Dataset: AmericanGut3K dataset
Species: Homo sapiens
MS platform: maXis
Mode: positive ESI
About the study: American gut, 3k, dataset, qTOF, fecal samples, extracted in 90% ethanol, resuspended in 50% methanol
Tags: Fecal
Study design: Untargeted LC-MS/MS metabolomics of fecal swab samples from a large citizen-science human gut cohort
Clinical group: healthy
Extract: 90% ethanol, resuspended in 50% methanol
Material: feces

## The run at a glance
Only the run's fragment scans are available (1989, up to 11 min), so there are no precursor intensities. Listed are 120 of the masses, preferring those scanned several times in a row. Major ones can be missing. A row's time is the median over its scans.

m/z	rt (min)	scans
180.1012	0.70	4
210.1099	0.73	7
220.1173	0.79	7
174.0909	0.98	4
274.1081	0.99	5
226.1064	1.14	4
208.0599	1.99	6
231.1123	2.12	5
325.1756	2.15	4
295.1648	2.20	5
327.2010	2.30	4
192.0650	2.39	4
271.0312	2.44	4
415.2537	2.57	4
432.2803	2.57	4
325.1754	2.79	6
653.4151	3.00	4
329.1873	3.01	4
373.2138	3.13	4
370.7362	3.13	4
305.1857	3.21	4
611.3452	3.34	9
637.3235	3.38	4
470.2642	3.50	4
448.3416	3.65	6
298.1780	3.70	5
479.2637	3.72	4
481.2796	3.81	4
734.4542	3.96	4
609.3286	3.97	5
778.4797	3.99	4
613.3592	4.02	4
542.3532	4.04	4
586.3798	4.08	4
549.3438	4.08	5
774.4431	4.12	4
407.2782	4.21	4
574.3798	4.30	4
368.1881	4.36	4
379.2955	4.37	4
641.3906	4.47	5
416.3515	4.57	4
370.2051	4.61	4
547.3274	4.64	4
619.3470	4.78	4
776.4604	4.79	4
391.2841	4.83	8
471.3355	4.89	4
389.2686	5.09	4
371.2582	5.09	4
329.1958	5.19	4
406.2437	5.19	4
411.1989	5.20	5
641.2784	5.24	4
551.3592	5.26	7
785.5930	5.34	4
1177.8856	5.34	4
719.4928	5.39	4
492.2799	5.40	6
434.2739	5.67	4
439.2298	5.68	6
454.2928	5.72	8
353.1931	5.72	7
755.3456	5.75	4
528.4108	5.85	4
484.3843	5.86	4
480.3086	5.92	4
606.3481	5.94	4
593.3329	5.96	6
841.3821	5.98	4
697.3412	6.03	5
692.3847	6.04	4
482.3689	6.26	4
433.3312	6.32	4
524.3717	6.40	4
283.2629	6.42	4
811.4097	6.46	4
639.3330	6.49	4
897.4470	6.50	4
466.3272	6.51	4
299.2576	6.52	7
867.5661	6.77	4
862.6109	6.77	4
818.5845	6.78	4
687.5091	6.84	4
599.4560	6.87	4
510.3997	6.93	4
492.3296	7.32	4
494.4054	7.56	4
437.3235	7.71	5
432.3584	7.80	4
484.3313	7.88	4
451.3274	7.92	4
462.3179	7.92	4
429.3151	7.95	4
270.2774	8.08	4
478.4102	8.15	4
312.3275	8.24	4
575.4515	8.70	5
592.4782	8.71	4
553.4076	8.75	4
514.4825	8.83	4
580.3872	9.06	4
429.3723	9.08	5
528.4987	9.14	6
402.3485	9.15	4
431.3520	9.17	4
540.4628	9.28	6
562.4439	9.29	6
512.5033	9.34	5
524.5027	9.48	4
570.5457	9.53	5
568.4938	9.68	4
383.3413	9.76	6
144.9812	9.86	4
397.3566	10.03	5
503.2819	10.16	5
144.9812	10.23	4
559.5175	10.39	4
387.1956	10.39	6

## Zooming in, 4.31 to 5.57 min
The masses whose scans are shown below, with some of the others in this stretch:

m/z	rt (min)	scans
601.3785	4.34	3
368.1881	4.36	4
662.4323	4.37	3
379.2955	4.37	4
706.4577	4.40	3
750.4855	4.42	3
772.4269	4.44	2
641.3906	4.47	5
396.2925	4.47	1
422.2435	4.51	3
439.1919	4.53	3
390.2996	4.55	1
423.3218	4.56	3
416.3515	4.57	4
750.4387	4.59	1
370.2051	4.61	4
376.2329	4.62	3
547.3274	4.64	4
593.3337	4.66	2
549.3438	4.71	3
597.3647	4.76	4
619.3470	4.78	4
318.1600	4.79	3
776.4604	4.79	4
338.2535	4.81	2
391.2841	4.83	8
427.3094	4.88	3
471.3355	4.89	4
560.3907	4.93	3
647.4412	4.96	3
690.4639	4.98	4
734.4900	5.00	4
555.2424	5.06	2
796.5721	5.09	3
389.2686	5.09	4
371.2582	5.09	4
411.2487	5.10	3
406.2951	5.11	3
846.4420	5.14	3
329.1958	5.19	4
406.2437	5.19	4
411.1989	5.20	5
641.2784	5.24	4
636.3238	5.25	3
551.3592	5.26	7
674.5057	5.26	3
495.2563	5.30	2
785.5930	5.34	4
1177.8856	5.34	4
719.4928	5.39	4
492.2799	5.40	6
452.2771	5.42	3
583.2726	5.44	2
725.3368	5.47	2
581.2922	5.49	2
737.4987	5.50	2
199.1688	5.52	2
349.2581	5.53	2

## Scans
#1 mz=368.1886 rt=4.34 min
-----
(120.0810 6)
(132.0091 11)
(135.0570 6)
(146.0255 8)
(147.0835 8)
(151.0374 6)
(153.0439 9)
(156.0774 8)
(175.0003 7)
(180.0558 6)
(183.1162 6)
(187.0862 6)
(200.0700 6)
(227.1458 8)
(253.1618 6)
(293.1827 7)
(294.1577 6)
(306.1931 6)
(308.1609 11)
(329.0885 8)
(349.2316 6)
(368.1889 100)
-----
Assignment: Ion formula probably C19H30NO4S+. This scan alone may not settle the call.

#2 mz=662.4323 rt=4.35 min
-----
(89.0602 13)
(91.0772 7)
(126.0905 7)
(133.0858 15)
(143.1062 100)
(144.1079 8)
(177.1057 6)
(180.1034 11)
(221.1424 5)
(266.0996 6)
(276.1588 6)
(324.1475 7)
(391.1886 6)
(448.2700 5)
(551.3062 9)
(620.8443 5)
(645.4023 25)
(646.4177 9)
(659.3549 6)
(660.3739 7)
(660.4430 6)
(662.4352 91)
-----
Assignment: Losses from the precursor: NH3 to 645.4023. Small ions: 133.0858 C6H13O3+, 89.0602 C4H9O2+. Often a marker: 133.0858 (polyethylene glycol unit); isomers are possible.

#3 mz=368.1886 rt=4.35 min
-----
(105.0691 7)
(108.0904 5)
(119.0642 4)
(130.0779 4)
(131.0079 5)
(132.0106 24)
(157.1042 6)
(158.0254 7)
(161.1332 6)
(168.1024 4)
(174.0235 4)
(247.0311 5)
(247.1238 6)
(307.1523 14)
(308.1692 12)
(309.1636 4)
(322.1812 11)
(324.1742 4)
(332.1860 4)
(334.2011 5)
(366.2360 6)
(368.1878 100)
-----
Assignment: The ion is C19H30NO4S+. This scan alone may not settle the call.

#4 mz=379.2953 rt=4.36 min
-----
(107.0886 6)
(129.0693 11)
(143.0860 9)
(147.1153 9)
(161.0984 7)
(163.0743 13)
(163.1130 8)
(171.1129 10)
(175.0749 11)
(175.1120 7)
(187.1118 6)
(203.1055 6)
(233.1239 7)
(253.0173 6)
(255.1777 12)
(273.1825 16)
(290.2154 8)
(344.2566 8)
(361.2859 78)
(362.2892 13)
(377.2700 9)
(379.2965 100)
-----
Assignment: Ion formula probably C22H39N2O3+.

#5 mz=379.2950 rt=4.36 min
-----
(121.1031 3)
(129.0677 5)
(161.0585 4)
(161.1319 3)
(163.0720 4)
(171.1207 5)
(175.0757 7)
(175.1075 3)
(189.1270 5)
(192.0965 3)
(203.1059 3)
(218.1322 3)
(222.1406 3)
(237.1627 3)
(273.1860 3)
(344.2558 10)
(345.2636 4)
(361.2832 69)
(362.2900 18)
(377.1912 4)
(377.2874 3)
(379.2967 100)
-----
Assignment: Ion formula probably C22H39N2O3+.
Fragment ions:
- 161.0585 C10H9O2+
- 161.1319 C12H17+
- 175.0757 C11H11O2+
- 175.1075 C7H15N2O3+
- 189.1270 C13H17O+
- 203.1059 C13H15O2+
- 344.2558 C22H34NO2+ (H2O + NH3 lost)
- 361.2832 C22H37N2O2+ (H2O lost)
- 362.2900 C22H38N2O2+•
- 379.2967 C22H39N2O3+ (precursor)

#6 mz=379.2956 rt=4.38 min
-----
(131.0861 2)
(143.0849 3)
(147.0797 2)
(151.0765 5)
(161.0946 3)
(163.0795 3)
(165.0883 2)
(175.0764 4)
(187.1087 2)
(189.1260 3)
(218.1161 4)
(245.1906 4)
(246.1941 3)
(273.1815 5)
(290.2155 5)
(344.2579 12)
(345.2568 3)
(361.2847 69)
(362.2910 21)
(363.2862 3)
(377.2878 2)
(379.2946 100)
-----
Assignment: Ion C22H39N2O3+, likely [M+H]+ of C22H38N2O3; structure open.
Fragment ions:
- 161.0946 C11H13O+
- 245.1906 C17H25O+
- 344.2579 C22H34NO2+ (H2O + NH3 lost)
- 361.2847 C22H37N2O2+ (H2O lost)

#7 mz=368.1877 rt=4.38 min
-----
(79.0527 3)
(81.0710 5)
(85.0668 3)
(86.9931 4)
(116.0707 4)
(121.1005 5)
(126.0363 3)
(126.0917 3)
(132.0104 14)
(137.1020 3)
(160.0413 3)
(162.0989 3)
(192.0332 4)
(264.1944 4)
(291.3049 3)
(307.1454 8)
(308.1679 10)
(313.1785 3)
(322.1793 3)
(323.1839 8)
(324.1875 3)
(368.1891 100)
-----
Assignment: Ion formula probably C19H30NO4S+. This scan alone may not settle the call.

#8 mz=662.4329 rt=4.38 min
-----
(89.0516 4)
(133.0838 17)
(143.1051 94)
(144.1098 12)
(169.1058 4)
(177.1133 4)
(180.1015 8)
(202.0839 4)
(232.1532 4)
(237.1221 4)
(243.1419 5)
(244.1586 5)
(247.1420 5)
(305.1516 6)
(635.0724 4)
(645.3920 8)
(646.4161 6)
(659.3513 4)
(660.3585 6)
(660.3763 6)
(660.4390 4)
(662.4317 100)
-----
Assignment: Ion formula probably C30H64NO14+.
Fragment ions:
- 143.1051 C8H15O2+
- 180.1015 C10H14NO2+
- 232.1532 C11H22NO4+
- 305.1516 C21H21O2+
- 662.4317 C30H64NO14+ (precursor)

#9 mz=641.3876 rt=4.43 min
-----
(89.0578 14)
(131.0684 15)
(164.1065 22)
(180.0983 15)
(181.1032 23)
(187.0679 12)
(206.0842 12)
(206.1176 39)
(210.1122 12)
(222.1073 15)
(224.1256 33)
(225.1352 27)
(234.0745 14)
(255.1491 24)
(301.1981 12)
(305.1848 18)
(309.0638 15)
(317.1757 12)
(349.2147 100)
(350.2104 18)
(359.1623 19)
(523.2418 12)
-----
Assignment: Ion C35H53N4O7+, likely [M+H]+ of C35H52N4O7; structure open. This scan alone may not settle the call.
Fragment ions:
- 164.1065 C10H14NO+
- 206.0842 C14H10N2+•
- 206.1176 C12H16NO2+
- 210.1122 C11H16NO3+
- 222.1073 C7H16N3O5+
- 234.0745 C12H12NO4+
- 255.1491 C16H19N2O+
- 305.1848 C17H25N2O3+
- 317.1757 C20H21N4+
- 349.2147 C24H29O2+
- 350.2104 C23H28NO2+

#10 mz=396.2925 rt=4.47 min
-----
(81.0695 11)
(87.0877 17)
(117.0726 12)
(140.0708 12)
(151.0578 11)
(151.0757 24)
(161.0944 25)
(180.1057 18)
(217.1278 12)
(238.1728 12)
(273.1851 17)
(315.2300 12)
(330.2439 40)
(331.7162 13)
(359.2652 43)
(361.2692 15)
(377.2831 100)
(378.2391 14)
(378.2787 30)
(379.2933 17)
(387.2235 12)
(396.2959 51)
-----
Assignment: Small ions: 151.0757 C9H11O2+, 140.0708 C7H10NO2+, 81.0695 C6H9+.

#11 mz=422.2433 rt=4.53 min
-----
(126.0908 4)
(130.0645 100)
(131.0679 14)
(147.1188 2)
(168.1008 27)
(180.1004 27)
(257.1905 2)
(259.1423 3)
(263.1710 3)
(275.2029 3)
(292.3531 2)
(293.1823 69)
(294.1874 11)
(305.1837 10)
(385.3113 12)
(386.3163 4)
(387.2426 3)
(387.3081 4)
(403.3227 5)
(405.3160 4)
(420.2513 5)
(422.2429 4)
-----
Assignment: Ion C25H32N3O3+, likely [M+H]+ of C25H31N3O3; structure open.
Fragment ions:
- 126.0908 C7H12NO+
- 130.0645 C9H8N+
- 168.1008 C9H14NO2+
- 180.1004 C10H14NO2+
- 305.1837 C17H25N2O3+
- 422.2429 C25H32N3O3+ (precursor)

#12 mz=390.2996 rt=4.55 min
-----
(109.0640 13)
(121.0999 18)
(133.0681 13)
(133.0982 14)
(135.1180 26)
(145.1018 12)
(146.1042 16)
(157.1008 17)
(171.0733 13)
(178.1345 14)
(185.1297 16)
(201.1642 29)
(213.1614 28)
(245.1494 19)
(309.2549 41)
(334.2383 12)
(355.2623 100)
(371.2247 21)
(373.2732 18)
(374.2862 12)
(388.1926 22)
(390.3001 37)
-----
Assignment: The ion is C24H40NO3+.
Fragment ions:
- 109.0640 C7H9O+
- 121.0999 C9H13+
- 157.1008 C12H13+
- 178.1345 C12H18O+•
- 201.1642 C15H21+
- 309.2549 C23H33+
- 334.2383 C20H32NO3+ (C4H8 lost)
- 355.2623 C24H35O2+ (H2O + NH3 lost)
- 373.2732 C24H37O3+ (NH3 lost)
- 390.3001 C24H40NO3+ (precursor)

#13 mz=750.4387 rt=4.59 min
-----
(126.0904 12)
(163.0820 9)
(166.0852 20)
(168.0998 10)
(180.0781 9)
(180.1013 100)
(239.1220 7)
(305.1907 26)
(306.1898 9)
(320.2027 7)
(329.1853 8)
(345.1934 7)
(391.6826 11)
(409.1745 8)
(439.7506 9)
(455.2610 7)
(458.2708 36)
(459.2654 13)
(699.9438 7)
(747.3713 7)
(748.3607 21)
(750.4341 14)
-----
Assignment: No annotation.

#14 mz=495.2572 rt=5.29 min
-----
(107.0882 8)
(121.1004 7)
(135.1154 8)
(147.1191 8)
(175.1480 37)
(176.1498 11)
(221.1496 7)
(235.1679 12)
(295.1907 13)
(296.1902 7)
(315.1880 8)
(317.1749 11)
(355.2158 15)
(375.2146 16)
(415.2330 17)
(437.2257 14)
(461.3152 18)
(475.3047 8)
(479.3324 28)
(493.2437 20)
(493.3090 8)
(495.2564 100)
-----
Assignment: Ion formula probably C24H40NaO9+. This scan alone may not settle the call.

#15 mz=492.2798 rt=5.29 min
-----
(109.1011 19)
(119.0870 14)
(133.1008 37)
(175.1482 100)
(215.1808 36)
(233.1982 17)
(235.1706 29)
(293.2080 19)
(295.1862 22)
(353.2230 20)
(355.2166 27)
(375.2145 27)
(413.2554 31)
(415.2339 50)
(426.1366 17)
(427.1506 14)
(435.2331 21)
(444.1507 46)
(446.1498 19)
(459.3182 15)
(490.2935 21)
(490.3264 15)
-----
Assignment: Ion formula probably C23H42NO10+. This scan alone may not settle the call.

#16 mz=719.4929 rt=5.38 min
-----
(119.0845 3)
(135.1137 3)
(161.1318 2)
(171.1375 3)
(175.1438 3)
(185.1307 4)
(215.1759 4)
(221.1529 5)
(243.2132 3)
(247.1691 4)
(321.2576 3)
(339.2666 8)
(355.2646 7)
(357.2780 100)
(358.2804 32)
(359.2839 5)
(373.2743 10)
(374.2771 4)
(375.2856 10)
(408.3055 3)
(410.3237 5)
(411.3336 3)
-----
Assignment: Ion formula probably C36H72NaO12+. Another ion of the same compound would help confirm this.
Fragment ions:
- 221.1529 C14H21O2+
- 357.2780 C24H37O2+
- 373.2743 C24H37O3+

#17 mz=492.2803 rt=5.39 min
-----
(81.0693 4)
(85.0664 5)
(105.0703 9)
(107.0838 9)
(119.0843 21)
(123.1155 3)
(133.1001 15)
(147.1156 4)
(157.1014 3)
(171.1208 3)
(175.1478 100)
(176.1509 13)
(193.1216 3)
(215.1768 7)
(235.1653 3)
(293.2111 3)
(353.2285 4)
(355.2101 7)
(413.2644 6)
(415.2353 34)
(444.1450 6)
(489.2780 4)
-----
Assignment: Ion C23H42NO10+, likely [M+NH4]+ of C23H38O10; structure open. Likely class: Carboxylic acids and derivatives.
Candidates for C23H38O10 [M+NH4]+, with the chance of each:
- (4,6,7,9-tetraacetyloxy-5-propyldecan-2-yl) acetate, CCCC(C(CC(C)OC(C)=O)OC(C)=O)C(OC(C)=O)C(CC(C)OC(C)=O)OC(C)=O, p=9%
- CCCC(CC(CC(CC(CC(C)OC(C)=O)OC(C)=O)OC(C)=O)OC(C)=O)OC(C)=O (in silico), p=5%
- something else, p=86%
Fragment ions:
- 105.0703 C8H9+
- 119.0843 C9H11+
- 133.1001 C10H13+
- 175.1478 C13H19+
- 353.2285 C20H33O5+
- 355.2101 C19H31O6+

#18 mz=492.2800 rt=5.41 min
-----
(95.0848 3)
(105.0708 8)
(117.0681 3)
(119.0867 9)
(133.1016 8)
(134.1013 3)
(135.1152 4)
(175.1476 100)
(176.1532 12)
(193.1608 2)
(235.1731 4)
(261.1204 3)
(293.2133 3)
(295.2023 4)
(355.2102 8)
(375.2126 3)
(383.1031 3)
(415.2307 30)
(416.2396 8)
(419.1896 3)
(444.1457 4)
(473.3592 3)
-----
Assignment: Ion C23H42NO10+, likely [M+NH4]+ of C23H38O10; structure open. Likely class: Carboxylic acids and derivatives.
Candidates for C23H38O10 [M+NH4]+, with the chance of each:
- (4,6,7,9-tetraacetyloxy-5-propyldecan-2-yl) acetate, CCCC(C(CC(C)OC(C)=O)OC(C)=O)C(OC(C)=O)C(CC(C)OC(C)=O)OC(C)=O, p=9%
- CCCC(CC(CC(CC(CC(C)OC(C)=O)OC(C)=O)OC(C)=O)OC(C)=O)OC(C)=O (in silico), p=5%
- something else, p=86%
Fragment ions:
- 133.1016 C10H13+
- 175.1476 C13H19+
- 355.2102 C19H31O6+
- 415.2307 C21H35O8+ (C2H7NO2 lost)

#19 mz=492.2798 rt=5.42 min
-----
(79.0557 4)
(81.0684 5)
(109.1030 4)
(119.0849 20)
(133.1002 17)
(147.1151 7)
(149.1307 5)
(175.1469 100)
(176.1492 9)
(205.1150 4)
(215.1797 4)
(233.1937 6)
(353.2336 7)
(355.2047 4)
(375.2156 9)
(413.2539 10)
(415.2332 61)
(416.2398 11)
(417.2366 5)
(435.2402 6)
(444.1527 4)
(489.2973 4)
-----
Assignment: Ion C23H42NO10+, likely [M+NH4]+ of C23H38O10; structure open. Likely class: Carboxylic acids and derivatives.
Candidates for C23H38O10 [M+NH4]+, with the chance of each:
- (4,6,7,9-tetraacetyloxy-5-propyldecan-2-yl) acetate, CCCC(C(CC(C)OC(C)=O)OC(C)=O)C(OC(C)=O)C(CC(C)OC(C)=O)OC(C)=O, p=9%
- CCCC(CC(CC(CC(CC(C)OC(C)=O)OC(C)=O)OC(C)=O)OC(C)=O)OC(C)=O (in silico), p=5%
- something else, p=86%
Fragment ions:
- 119.0849 C9H11+
- 133.1002 C10H13+
- 175.1469 C13H19+
- 215.1797 C16H23+
- 375.2156 C22H31O5+
- 413.2539 C22H37O7+ (CH5NO3 lost)
- 415.2332 C21H35O8+ (C2H7NO2 lost)
- 416.2398 C21H36O8+•

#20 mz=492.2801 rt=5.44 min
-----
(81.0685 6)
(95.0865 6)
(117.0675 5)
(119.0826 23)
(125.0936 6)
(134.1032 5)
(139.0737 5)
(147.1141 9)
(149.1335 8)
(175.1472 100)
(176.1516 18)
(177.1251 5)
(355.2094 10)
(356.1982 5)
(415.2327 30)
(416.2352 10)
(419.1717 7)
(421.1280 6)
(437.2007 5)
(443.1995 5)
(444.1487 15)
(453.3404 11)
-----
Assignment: Ion C23H42NO10+, likely [M+NH4]+ of C23H38O10; structure open. This scan alone may not settle the call.
Fragment ions:
- 175.1472 C13H19+
- 355.2094 C19H31O6+
- 415.2327 C21H35O8+ (C2H7NO2 lost)

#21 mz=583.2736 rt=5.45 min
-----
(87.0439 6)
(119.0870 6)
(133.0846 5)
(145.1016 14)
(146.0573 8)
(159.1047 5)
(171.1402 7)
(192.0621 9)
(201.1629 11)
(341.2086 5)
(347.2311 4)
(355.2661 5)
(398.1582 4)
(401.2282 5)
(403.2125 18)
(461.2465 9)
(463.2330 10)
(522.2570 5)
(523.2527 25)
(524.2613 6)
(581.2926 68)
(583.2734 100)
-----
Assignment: Ion formula probably C27H44NaO12+. This scan alone may not settle the call.
Fragment ions:
- 87.0439 C4H7O2+
- 133.0846 C6H13O3+
- 145.1016 C11H13+
- 201.1629 C15H21+
- 341.2086 C20H30NaO3+
- 461.2465 C24H38NaO7+
- 463.2330 C25H35O8+
- 583.2734 C27H44NaO12+ (precursor)

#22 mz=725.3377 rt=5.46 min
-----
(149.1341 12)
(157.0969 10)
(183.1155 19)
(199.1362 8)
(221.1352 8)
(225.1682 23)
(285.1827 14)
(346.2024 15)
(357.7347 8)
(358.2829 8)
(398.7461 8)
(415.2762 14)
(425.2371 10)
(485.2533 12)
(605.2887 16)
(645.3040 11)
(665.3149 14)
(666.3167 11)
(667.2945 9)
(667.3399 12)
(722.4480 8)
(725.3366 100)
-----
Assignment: Ion formula probably C34H54NaO15+. This scan alone may not settle the call.

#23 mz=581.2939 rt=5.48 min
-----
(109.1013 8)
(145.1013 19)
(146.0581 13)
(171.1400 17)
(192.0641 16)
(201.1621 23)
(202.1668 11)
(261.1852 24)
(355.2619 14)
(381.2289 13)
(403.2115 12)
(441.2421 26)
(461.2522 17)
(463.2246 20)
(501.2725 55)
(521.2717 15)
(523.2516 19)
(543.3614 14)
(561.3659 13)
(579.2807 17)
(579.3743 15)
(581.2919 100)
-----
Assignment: Ion formula probably C30H45O11+. This scan alone may not settle the call.

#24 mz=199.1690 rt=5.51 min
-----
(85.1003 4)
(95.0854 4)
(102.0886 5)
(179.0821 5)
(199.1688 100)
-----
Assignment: Ion formula probably C12H23O2+.

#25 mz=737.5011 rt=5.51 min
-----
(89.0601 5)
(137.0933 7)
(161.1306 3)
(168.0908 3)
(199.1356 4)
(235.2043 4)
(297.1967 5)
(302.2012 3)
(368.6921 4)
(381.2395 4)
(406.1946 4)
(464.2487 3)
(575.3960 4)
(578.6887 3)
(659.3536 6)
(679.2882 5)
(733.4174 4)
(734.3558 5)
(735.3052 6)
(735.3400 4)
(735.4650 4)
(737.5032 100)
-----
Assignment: Ion formula probably C36H74NaO13+. Another ion of the same compound would help confirm this.

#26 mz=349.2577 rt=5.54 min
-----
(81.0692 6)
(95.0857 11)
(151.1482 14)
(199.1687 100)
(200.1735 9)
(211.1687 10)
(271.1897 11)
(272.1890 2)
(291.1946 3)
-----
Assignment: [M+H]+ of C18H36O6, probably 2-[2-[2-(2-hydroxyethoxy)ethoxy]ethoxy]ethyl decanoate, CCCCCCCCCC(=O)OCCOCCOCCOCCO.
Candidates for C18H36O6 [M+H]+, with the chance of each:
- 2-[2-[2-(2-hydroxyethoxy)ethoxy]ethoxy]ethyl decanoate, CCCCCCCCCC(=O)OCCOCCOCCOCCO, p=71%
- something else, p=29%
Fragment ions:
- 81.0692 C6H9+
- 95.0857 C7H11+
- 151.1482 C11H19+
- 199.1687 C12H23O2+ from *CCOC(=O)CCCCCCCCC
- 271.1897 C15H27O4+

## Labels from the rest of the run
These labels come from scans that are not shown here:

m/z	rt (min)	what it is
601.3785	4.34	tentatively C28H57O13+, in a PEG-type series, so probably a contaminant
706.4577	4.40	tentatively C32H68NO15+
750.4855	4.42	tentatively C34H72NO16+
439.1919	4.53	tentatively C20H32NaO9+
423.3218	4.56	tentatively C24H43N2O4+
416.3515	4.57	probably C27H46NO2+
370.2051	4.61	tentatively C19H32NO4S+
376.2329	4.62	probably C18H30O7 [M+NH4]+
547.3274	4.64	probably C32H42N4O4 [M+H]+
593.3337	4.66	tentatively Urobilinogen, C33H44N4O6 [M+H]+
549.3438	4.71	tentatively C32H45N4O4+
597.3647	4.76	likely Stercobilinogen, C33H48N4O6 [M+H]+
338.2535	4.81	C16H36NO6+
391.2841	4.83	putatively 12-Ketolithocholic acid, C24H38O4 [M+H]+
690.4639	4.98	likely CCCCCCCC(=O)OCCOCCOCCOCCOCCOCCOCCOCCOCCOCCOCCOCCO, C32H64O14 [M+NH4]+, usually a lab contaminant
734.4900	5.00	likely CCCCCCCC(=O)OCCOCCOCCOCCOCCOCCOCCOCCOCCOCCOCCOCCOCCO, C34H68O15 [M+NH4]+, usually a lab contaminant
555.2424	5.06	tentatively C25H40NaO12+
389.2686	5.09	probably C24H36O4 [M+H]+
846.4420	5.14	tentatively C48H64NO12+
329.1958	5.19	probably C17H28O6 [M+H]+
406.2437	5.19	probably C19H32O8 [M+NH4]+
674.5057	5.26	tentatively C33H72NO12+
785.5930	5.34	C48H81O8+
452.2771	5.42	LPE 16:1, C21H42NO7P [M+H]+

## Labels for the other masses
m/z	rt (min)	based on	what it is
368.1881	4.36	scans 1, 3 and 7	tentatively C19H30NO4S+
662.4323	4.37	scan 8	tentatively C30H64NO14+
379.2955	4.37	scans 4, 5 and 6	probably C22H38N2O3 [M+H]+
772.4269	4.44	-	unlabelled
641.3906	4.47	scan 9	probably C35H52N4O7 [M+H]+
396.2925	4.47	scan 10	unlabelled
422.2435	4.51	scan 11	probably C25H31N3O3 [M+H]+
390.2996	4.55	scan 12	C24H40NO3+
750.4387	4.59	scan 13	unlabelled
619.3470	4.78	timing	probably [M+Na]+ of the molecule that gives 597.3647 (likely Stercobilinogen)
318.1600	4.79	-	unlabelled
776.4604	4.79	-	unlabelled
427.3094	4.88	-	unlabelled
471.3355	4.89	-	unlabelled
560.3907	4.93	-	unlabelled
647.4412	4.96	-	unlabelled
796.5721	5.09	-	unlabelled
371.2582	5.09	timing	probably [M+H-H2O]+ of the molecule that gives 389.2686 (C24H36O4)
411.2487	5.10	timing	probably [M+Na]+ of the molecule that gives 389.2686 (C24H36O4)
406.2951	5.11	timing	probably [M+NH4]+ of the molecule that gives 389.2686 (C24H36O4)
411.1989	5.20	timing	probably [M+Na]+ of the molecule that gives 406.2437 (C19H32O8)
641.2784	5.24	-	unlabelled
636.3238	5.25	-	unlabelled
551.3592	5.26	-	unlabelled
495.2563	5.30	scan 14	tentatively C24H40NaO9+
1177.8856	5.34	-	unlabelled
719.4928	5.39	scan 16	tentatively C36H72NaO12+
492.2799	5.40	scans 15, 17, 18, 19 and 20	probably C23H38O10 [M+NH4]+
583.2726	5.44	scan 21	tentatively C27H44NaO12+
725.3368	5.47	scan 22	tentatively C34H54NaO15+
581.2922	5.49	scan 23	tentatively C30H45O11+
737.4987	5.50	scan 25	tentatively C36H74NaO13+
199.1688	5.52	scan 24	tentatively C12H23O2+
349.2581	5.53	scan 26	likely 2-[2-[2-(2-hydroxyethoxy)ethoxy]ethoxy]ethyl decanoate, C18H36O6 [M+H]+, usually a lab contaminant

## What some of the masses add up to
- At 4.76 min, 2 masses probably come from one molecule, likely Stercobilinogen (C33H48N4O6): 597.3647 [M+H]+ and 619.3470 [M+Na]+.
- At 5.09 min, 4 masses probably come from one molecule, C24H36O4: 389.2686 [M+H]+, 411.2487 [M+Na]+, 406.2951 [M+NH4]+ and 371.2582 [M+H-H2O]+.
- At 5.19 min, 2 masses probably come from one molecule, C19H32O8: 406.2437 [M+NH4]+ and 411.1989 [M+Na]+.